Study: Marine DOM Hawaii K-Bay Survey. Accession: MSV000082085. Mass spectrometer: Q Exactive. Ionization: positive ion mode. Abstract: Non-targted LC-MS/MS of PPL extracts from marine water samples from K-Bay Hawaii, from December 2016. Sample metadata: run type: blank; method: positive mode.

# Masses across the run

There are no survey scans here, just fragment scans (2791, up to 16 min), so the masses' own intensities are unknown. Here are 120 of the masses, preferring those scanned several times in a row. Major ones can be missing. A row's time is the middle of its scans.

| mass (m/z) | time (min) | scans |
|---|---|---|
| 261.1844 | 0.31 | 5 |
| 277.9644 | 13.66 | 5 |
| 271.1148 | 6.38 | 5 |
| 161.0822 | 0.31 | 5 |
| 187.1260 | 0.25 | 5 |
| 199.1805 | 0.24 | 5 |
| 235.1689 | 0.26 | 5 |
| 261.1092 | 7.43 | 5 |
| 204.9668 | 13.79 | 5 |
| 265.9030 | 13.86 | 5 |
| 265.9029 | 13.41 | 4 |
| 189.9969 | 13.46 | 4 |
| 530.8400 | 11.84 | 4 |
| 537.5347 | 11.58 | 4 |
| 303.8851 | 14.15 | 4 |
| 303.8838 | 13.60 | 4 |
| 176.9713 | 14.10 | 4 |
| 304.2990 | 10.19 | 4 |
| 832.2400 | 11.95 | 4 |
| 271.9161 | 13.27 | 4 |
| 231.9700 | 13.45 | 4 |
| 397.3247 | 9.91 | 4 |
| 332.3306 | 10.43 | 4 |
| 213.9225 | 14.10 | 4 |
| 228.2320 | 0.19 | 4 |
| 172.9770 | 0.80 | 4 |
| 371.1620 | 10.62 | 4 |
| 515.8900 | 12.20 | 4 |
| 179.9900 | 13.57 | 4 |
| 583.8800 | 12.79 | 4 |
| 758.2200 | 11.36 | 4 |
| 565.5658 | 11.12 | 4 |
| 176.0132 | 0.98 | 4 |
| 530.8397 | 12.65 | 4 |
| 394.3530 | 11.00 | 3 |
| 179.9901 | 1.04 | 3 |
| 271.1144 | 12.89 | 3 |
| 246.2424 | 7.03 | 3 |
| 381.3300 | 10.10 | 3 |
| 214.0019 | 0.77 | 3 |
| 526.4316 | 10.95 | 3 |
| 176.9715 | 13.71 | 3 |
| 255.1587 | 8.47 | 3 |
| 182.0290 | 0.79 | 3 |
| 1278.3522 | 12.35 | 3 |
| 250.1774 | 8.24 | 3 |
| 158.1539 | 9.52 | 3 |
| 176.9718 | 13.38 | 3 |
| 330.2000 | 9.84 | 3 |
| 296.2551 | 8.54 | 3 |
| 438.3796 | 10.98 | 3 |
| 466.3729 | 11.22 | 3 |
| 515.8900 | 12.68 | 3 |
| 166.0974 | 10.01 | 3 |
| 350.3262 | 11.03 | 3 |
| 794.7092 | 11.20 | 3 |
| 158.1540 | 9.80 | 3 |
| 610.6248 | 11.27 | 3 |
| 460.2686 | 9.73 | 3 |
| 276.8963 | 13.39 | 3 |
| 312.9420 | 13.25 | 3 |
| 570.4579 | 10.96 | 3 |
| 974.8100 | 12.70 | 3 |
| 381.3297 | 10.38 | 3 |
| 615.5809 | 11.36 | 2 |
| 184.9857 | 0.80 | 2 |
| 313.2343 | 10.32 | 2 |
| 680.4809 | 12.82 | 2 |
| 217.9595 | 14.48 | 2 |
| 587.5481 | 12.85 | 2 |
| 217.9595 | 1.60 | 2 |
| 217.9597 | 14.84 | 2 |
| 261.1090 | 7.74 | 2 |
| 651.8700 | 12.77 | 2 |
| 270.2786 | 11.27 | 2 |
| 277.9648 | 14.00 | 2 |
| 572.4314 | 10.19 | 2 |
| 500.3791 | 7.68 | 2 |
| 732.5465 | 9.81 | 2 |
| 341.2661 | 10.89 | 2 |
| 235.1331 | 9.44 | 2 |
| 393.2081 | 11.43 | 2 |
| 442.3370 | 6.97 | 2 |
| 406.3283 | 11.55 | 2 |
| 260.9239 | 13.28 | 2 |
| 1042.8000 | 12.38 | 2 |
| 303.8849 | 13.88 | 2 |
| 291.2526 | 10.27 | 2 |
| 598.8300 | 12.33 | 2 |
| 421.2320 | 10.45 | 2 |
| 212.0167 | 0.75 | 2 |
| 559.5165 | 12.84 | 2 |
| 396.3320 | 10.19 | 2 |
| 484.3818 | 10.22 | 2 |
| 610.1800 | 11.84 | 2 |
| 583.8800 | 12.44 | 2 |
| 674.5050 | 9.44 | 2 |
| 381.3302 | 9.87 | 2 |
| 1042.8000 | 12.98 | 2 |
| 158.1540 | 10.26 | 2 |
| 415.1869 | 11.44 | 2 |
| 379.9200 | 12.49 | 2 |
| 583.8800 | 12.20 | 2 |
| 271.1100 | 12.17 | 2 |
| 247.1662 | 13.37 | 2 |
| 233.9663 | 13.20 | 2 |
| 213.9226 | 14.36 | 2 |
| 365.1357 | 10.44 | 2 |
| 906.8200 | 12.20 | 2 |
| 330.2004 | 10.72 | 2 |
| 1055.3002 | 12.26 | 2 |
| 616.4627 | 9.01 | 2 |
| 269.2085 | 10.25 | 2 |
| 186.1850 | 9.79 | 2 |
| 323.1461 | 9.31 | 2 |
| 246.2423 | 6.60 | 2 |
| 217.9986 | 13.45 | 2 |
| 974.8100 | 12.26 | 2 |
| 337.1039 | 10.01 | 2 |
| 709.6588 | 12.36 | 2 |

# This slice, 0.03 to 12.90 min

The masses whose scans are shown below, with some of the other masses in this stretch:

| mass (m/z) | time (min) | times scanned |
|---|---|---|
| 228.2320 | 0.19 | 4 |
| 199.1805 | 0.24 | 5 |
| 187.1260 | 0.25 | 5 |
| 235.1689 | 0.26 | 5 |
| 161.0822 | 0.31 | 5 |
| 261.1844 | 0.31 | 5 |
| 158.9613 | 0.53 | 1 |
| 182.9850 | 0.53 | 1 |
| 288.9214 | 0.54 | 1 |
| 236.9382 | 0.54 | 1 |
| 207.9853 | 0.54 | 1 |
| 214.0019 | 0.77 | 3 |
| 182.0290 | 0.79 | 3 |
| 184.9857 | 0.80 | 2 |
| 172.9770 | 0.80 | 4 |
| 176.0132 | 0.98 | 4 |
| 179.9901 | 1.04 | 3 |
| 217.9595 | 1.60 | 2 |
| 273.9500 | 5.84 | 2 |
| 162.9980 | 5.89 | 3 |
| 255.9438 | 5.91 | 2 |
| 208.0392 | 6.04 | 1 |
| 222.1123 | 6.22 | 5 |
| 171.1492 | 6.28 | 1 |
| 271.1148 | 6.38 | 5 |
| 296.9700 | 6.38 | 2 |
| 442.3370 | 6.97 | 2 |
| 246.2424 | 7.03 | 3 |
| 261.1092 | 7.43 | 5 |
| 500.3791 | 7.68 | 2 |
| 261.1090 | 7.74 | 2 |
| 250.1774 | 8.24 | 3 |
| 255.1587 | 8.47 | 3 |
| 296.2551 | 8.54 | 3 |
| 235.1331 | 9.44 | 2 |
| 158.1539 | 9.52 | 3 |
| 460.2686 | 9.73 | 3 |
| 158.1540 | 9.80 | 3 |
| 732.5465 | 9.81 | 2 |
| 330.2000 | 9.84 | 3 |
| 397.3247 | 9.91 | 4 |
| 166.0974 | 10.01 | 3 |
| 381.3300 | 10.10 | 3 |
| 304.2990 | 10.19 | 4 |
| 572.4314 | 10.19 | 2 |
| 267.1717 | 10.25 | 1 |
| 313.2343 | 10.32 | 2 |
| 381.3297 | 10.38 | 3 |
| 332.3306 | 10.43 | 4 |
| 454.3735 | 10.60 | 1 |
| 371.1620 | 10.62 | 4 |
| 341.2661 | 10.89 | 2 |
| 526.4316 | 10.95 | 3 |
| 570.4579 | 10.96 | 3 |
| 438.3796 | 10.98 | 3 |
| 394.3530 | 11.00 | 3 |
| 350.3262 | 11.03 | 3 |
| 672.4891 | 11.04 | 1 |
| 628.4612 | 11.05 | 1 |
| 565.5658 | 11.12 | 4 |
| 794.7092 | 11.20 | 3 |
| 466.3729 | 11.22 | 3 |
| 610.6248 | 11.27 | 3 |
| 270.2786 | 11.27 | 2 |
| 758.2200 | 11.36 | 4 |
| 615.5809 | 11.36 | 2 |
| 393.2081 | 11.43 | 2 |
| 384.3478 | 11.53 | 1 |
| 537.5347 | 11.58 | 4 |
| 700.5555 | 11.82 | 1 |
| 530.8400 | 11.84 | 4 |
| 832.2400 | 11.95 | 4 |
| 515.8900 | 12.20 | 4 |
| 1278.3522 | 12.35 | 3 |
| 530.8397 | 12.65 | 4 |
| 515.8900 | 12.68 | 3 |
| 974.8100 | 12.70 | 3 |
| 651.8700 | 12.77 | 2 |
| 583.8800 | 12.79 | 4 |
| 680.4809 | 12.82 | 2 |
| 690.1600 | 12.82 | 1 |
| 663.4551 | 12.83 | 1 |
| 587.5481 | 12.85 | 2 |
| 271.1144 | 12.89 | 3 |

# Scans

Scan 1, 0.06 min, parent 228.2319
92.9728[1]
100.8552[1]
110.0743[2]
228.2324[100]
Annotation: Ion formula probably C14H30NO+.

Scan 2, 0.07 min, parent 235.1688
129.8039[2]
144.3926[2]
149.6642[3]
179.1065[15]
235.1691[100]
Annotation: Precursor loses C4H8 to 179.1065. Ion C15H23O2+, likely [M+H]+ of C15H22O2; structure open. A better scan would help confirm this. (p = 0.84)

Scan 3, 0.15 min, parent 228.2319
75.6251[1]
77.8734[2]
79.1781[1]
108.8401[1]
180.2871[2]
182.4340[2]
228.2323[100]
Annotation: The ion is C14H30NO+. A better scan would help confirm this.

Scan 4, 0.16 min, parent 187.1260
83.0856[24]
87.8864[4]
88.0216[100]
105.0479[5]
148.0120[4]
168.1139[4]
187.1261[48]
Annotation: Fragments: 105.0479 C3H9N2S+, 88.0216 C3H6NS+, 83.0856 C6H11+. Likely 3-cyclohexyl-1,1-dimethylthiourea, CN(C)C(=S)NC1CCCCC1 (C9H18N2S, [M+H]+). (p = 0.75).
Ranked candidates for C9H18N2S [M+H]+: 3-cyclohexyl-1,1-dimethylthiourea, CN(C)C(=S)NC1CCCCC1 (75%); not listed (25%)

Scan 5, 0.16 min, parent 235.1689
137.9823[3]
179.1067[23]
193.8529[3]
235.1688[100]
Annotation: Precursor loses C4H8 to 179.1067. Ion C15H23O2+, likely [M+H]+ of C15H22O2; structure open. (p = 0.81)

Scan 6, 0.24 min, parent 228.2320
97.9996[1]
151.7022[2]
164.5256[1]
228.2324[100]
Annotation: The ion is C14H30NO+. A better scan would help confirm this.

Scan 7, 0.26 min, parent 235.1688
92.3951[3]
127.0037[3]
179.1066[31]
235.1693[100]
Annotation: Precursor loses C4H8 to 179.1066. Ion C15H23O2+, likely [M+H]+ of C15H22O2; structure open. A better scan would help confirm this. (p = 0.74)

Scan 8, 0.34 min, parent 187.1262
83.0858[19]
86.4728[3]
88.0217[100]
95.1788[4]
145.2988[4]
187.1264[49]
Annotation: Fragment formulas: 88.0217 C3H6NS+, 83.0858 C6H11+. Likely 3-cyclohexyl-1,1-dimethylthiourea, CN(C)C(=S)NC1CCCCC1 (C9H18N2S, [M+H]+). (p = 0.72).
Ranked candidates for C9H18N2S [M+H]+: 3-cyclohexyl-1,1-dimethylthiourea, CN(C)C(=S)NC1CCCCC1 (72%); not listed (28%)

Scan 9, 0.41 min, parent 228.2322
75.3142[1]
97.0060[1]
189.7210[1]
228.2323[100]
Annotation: The ion is C14H30NO+. A better scan would help confirm this.

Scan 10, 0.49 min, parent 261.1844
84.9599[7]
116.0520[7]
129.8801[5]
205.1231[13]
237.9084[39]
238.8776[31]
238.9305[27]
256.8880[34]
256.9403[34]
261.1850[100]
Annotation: Precursor loses C4H8 to 205.1231. Ion formula probably C17H25O2+. A better scan would help confirm this. Much of the strong signal is not assigned to this ion.

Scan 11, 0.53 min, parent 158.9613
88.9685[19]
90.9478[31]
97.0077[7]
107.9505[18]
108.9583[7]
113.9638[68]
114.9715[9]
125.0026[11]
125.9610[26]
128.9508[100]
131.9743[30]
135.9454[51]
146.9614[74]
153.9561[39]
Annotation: Likely salt cluster ion. (p = 0.80)

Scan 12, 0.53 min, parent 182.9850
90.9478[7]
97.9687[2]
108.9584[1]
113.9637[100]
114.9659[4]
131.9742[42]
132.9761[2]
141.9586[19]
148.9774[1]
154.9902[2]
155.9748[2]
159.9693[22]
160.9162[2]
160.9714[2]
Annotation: Likely inorganic or metal-containing ion. (p = 0.80)

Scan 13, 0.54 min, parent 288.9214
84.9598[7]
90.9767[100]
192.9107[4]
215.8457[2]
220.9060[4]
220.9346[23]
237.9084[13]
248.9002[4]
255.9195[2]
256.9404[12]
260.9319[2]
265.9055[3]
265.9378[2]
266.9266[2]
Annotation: Likely inorganic or metal-containing ion. (p = 0.80)

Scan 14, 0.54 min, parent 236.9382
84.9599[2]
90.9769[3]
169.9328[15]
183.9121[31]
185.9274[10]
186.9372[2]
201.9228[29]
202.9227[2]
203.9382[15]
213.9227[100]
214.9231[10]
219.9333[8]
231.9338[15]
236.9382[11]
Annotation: Likely inorganic or metal-containing ion. (p = 0.80)

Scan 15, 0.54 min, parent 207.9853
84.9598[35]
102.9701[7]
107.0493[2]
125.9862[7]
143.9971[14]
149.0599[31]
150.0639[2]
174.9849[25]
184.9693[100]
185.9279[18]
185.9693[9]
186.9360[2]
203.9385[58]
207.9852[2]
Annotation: Likely inorganic or metal-containing ion. (p = 0.80)

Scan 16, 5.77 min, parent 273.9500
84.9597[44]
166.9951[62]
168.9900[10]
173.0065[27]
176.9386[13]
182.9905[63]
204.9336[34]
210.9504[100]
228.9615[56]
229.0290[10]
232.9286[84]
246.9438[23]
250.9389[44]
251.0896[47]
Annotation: Likely inorganic or metal-containing ion. (p = 0.80)

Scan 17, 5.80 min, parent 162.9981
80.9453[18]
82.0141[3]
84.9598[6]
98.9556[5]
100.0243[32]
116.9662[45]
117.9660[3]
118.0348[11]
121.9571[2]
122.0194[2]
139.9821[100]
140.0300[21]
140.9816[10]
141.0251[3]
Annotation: Likely inorganic or metal-containing ion. A better scan would help confirm this. (p = 0.78)

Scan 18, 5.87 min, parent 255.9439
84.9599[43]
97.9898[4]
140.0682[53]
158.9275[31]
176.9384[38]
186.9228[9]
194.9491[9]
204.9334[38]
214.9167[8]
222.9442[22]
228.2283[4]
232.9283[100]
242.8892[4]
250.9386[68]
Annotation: Likely inorganic or metal-containing ion. (p = 0.80)

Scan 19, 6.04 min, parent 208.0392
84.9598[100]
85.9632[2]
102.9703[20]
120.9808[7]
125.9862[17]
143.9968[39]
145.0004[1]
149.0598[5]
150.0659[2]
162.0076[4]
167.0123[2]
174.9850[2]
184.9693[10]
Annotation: Reads as calcium adduct ion (CaC7H10N3O2+). (p = 0.80)

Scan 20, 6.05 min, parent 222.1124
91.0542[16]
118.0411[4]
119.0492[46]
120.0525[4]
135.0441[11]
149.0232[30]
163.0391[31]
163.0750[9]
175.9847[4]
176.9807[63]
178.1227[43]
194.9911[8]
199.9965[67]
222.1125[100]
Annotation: Precursor loses CO2 to 178.1227, C3H9N to 163.0391. Fragment formulas: 178.1227 C11H16NO+, 119.0492 C8H7O+. Ion formula probably C12H16NO3+. (p = 0.69)

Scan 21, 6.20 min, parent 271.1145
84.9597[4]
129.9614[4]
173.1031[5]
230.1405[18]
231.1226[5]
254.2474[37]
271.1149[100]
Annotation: The ion is C11H20NaO6+. This ion alone may not settle the call.

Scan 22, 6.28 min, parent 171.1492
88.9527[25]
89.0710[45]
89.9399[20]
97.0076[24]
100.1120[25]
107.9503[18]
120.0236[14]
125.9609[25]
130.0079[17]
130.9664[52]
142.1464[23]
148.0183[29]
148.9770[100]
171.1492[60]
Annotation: Fragment formulas: 100.1120 C6H14N+, 89.0710 C3H9N2O+. Ion C9H19N2O+, likely [M+H]+ of C9H18N2O; structure open. Much of the strong signal is not assigned to this ion.

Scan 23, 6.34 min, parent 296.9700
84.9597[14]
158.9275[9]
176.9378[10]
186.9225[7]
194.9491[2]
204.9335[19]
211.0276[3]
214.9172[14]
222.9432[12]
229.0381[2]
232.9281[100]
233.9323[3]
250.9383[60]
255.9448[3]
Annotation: Likely inorganic or metal-containing ion. (p = 0.80)

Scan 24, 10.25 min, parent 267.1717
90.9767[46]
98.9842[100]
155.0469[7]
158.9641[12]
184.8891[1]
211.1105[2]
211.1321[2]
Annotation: Assigned ions: 155.0469 C4H12O4P+, 98.9842 H4O4P+. Best structure, with high confidence: Tributyl phosphate, CCCCOP(=O)(OCCCC)OCCCC (C12H27O4P, [M+H]+). (p = 0.92). Likely class: Organic phosphoric acids and derivatives.
Ranked candidates for C12H27O4P [M+H]+: Tributyl phosphate, CCCCOP(=O)(OCCCC)OCCCC (92%); not listed (8%)

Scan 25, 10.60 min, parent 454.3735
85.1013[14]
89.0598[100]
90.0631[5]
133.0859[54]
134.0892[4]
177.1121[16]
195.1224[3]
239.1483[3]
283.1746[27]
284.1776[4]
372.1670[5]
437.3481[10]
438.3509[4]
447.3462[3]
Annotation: Assigned product ions: 283.1746 C12H27O7+, 177.1121 C8H17O4+, 133.0859 C6H13O3+, 89.0598 C4H9O2+. Ion C23H52NO7+, likely [M+NH4]+ of C23H48O7; structure open. (p = 0.95). Likely class: Organooxygen compounds.
Ranked candidates for C23H48O7 [M+NH4]+: CCCCCCCCCCCOCCOCCOCCOCCOCCOCCO (13%); CCCCCCCCCC(C)OCCOCCOCCOCCOCCOCCO (in silico) (11%); CCCCCCC(CCCC)OCCOCCOCCOCCOCCOCCO (3%); CCCCCCCCC(CC)OCCOCCOCCOCCOCCOCCO (in silico) (3%); not listed (70%)

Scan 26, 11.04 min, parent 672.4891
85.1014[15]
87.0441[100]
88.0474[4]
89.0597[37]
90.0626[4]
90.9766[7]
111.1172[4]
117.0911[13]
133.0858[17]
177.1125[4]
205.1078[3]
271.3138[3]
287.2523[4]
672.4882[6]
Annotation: Assigned ions: 133.0858 C6H13O3+, 89.0597 C4H9O2+, 87.0441 C4H7O2+, 85.1014 C6H13+. Ion C33H70NO12+, likely [M+NH4]+ of C33H66O12; structure open. (p = 0.96).
Ranked candidates for C33H66O12 [M+NH4]+: CCCCCCCCCCCCOCCOCCOCCOCCOCCOCCOCCOCCOCCOCCC(=O)O (15%); CCCCCCCCCCCCOCCOCCOCCOCCOCCOCCOCCOCCOCCOCC(=O)OC (9%); CCCCCCCCCCCOCCOCCOCCOCCOCCOCCOCCOCCOCCOCCC(=O)OC (in silico) (7%); not listed (69%)

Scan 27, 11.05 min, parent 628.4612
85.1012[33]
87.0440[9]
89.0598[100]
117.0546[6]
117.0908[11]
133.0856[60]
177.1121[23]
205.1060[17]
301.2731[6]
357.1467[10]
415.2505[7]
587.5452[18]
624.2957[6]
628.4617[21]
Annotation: Assigned product ions: 133.0856 C6H13O3+, 89.0598 C4H9O2+, 85.1012 C6H13+. Ion C31H66NO11+, likely [M+NH4]+ of C31H62O11; structure open. (p = 0.96). Likely class: Carboxylic acids and derivatives.
Ranked candidates for C31H62O11 [M+NH4]+: CCCCCCCCCCCCOCCOCCOCCOCCOCCOCCOCCOCCOCCC(=O)O (8%); CCCCCCCCCCCCOCCOCCOCCOCCOCCOCCOCCOCCOCCOC=O (in silico) (4%); not listed (88%)

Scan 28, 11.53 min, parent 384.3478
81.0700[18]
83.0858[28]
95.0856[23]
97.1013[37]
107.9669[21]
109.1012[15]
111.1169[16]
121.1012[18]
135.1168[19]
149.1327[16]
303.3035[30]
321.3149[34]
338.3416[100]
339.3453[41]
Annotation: Assigned product ions: 338.3416 C22H44NO+, 321.3149 C22H41O+, 97.1013 C7H13+. Ion C23H46NO3+, likely [M+H]+ of C23H45NO3; structure open. (p = 0.95).
Ranked candidates for C23H45NO3 [M+H]+: 23-amino-23-oxotricosanoic acid, NC(=O)CCCCCCCCCCCCCCCCCCCCCC(=O)O (9%); 2-amino-8-oxotricosanoic acid, CCCCCCCCCCCCCCCC(=O)CCCCCC(N)C(=O)O (5%); not listed (86%)

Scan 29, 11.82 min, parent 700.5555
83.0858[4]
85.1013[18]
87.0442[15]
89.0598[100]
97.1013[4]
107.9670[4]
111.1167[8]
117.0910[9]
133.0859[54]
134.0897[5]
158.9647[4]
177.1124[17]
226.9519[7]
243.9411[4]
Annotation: Peaks explained: 177.1124 C8H17O4+, 133.0859 C6H13O3+, 117.0910 C6H13O2+, 89.0598 C4H9O2+, 87.0442 C4H7O2+, 85.1013 C6H13+. Ion C36H78NO11+, likely [M+NH4]+ of C36H74O11; structure open. (p = 0.96). Likely class: Organooxygen compounds.
Ranked candidates for C36H74O11 [M+NH4]+: CCCCCCCCCCCCCCCCOCCOCCOCCOCCOCCOCCOCCOCCOCCOCCO (50%); not listed (50%)

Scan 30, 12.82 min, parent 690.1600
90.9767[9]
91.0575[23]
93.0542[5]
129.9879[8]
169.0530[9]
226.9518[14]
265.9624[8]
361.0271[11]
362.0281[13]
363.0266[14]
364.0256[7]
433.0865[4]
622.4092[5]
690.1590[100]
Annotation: Fragments: 226.9518 C3H4N2O6PS+, 93.0542 C3H9O3+, 91.0575 C4H11S+. Formula only (level 4): ion C20H41N3O17PS2+; adduct uncertain.

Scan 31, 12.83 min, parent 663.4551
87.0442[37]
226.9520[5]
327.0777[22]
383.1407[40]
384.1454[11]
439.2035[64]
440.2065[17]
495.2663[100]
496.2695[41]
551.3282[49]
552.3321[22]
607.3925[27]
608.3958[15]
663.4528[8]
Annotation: Fragment formulas: 495.2663 C30H40O4P+, 439.2035 C26H32O4P+. Putatively Tris(2,4-di-tert-butylphenyl)phosphate (C42H63O4P, [M+H]+): CC(C)(C)c1ccc(OP(=O)(Oc2ccc(C(C)(C)C)cc2C(C)(C)C)Oc2ccc(C(C)(C)C)cc2C(C)(C)C)c(C(C)(C)C)c1. Belongs to Organic phosphoric acids and derivatives.

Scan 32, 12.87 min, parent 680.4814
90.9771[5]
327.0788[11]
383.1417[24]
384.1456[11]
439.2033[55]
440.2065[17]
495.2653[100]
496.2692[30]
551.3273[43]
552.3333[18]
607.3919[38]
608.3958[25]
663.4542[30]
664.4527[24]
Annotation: Appears at about the same time as scan 31, and together they fit one molecule, C42H63O4P, as [M+H]+ there and [M+NH4]+ here. The ion is then C42H67NO4P+.

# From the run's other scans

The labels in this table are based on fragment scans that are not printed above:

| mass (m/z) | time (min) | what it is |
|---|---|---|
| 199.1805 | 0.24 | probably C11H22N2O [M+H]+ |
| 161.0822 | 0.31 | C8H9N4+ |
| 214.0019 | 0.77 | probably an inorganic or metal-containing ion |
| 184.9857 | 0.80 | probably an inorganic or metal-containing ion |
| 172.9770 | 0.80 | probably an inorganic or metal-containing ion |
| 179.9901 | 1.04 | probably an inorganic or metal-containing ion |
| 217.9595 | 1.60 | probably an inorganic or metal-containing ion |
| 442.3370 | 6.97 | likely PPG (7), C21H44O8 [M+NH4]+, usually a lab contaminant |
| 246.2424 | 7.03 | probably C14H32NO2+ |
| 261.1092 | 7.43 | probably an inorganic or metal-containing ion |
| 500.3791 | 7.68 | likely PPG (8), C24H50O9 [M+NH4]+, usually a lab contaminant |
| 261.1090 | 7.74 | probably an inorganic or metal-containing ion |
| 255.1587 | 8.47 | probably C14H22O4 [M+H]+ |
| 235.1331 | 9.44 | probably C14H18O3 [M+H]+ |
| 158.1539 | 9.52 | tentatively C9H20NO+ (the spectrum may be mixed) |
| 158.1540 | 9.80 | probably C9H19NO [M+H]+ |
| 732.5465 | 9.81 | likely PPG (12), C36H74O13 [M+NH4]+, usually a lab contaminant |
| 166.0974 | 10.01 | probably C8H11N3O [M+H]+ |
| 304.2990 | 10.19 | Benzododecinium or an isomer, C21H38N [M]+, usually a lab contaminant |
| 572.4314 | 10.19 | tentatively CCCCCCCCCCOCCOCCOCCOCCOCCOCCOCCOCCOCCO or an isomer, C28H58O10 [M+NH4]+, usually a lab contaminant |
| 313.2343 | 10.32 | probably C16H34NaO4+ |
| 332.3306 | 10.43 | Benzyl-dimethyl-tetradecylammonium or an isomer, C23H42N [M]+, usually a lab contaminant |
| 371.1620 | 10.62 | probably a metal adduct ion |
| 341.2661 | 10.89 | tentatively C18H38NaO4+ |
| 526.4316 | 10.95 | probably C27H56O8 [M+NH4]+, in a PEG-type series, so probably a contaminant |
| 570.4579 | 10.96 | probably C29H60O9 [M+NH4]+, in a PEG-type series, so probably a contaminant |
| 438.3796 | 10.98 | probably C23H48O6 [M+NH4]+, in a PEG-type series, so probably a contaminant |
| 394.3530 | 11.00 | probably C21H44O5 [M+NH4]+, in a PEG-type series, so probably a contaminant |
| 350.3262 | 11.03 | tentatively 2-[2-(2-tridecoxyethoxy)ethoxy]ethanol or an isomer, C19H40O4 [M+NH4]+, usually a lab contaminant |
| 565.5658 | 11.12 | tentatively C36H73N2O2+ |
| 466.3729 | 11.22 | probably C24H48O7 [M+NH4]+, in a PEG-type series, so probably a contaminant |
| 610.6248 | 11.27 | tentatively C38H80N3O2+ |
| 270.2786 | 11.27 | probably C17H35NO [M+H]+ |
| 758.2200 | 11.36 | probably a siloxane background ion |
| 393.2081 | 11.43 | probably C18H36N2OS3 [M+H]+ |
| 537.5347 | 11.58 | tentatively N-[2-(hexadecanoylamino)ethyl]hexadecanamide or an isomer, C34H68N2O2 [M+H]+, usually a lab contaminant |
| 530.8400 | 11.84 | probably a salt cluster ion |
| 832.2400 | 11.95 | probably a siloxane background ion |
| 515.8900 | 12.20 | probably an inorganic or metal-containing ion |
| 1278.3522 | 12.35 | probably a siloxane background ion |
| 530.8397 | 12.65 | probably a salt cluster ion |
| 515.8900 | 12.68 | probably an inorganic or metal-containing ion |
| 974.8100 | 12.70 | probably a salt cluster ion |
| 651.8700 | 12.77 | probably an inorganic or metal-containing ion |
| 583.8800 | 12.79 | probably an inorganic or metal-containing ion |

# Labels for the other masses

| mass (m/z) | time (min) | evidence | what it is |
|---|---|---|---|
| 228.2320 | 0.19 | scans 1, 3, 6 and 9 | tentatively C14H30NO+ |
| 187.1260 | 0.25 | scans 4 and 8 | likely 3-cyclohexyl-1,1-dimethylthiourea, C9H18N2S [M+H]+ |
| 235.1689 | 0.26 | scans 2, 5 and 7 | probably C15H22O2 [M+H]+ |
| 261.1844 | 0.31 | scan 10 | tentatively C17H25O2+ (the spectrum may be mixed) |
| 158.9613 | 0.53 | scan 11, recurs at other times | probably a salt cluster ion (perhaps background, or a peak's tail) |
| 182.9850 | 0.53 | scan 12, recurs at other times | probably an inorganic or metal-containing ion (perhaps background, or a peak's tail) |
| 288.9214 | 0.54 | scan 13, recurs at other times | probably an inorganic or metal-containing ion (perhaps background, or a peak's tail) |
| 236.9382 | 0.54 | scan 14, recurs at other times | probably an inorganic or metal-containing ion (perhaps background, or a peak's tail) |
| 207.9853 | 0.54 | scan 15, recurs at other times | probably an inorganic or metal-containing ion (perhaps background, or a peak's tail) |
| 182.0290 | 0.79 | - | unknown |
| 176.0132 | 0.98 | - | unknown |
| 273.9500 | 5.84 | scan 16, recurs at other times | probably an inorganic or metal-containing ion (perhaps background, or a peak's tail) |
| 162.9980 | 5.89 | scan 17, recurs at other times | probably an inorganic or metal-containing ion (perhaps background, or a peak's tail) |
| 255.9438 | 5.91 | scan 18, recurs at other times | probably an inorganic or metal-containing ion (perhaps background, or a peak's tail) |
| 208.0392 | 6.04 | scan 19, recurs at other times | probably a calcium adduct ion (perhaps background, or a peak's tail) |
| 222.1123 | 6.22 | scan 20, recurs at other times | tentatively C12H16NO3+ (perhaps background, or a peak's tail) |
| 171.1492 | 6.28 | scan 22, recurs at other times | probably C9H18N2O [M+H]+ (the spectrum may be mixed) (perhaps background, or a peak's tail) |
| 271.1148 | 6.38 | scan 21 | probably C11H20NaO6+ |
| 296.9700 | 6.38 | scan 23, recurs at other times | probably an inorganic or metal-containing ion (perhaps background, or a peak's tail) |
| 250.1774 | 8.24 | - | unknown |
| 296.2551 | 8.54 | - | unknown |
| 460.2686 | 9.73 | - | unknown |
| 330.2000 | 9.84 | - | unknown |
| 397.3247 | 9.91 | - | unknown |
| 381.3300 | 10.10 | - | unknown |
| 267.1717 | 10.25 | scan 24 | Tributyl phosphate, C12H27O4P [M+H]+, usually a lab contaminant |
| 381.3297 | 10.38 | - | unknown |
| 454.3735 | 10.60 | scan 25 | probably C23H48O7 [M+NH4]+ |
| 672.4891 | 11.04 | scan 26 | probably C33H66O12 [M+NH4]+, in a PEG-type series, so probably a contaminant |
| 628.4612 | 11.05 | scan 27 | probably C31H62O11 [M+NH4]+, in a PEG-type series, so probably a contaminant |
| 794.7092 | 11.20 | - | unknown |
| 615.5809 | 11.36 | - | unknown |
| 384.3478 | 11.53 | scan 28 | probably C23H45NO3 [M+H]+ |
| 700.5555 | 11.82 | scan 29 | probably C36H74O11 [M+NH4]+ |
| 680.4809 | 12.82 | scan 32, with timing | probably [M+NH4]+ of the molecule that gives 663.4551 (putatively Tris(2,4-di-tert-butylphenyl)phosphate), usually a lab contaminant |
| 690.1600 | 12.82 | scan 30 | C20H41N3O17PS2+ |
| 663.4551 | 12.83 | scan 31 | putatively Tris(2,4-di-tert-butylphenyl)phosphate, C42H63O4P [M+H]+, usually a lab contaminant |
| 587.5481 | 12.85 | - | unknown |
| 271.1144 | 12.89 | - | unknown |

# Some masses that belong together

- At 12.83 min, 2 masses probably come from one molecule, putatively Tris(2,4-di-tert-butylphenyl)phosphate (C42H63O4P), usually a lab contaminant: 663.4551 [M+H]+ and 680.4809 [M+NH4]+.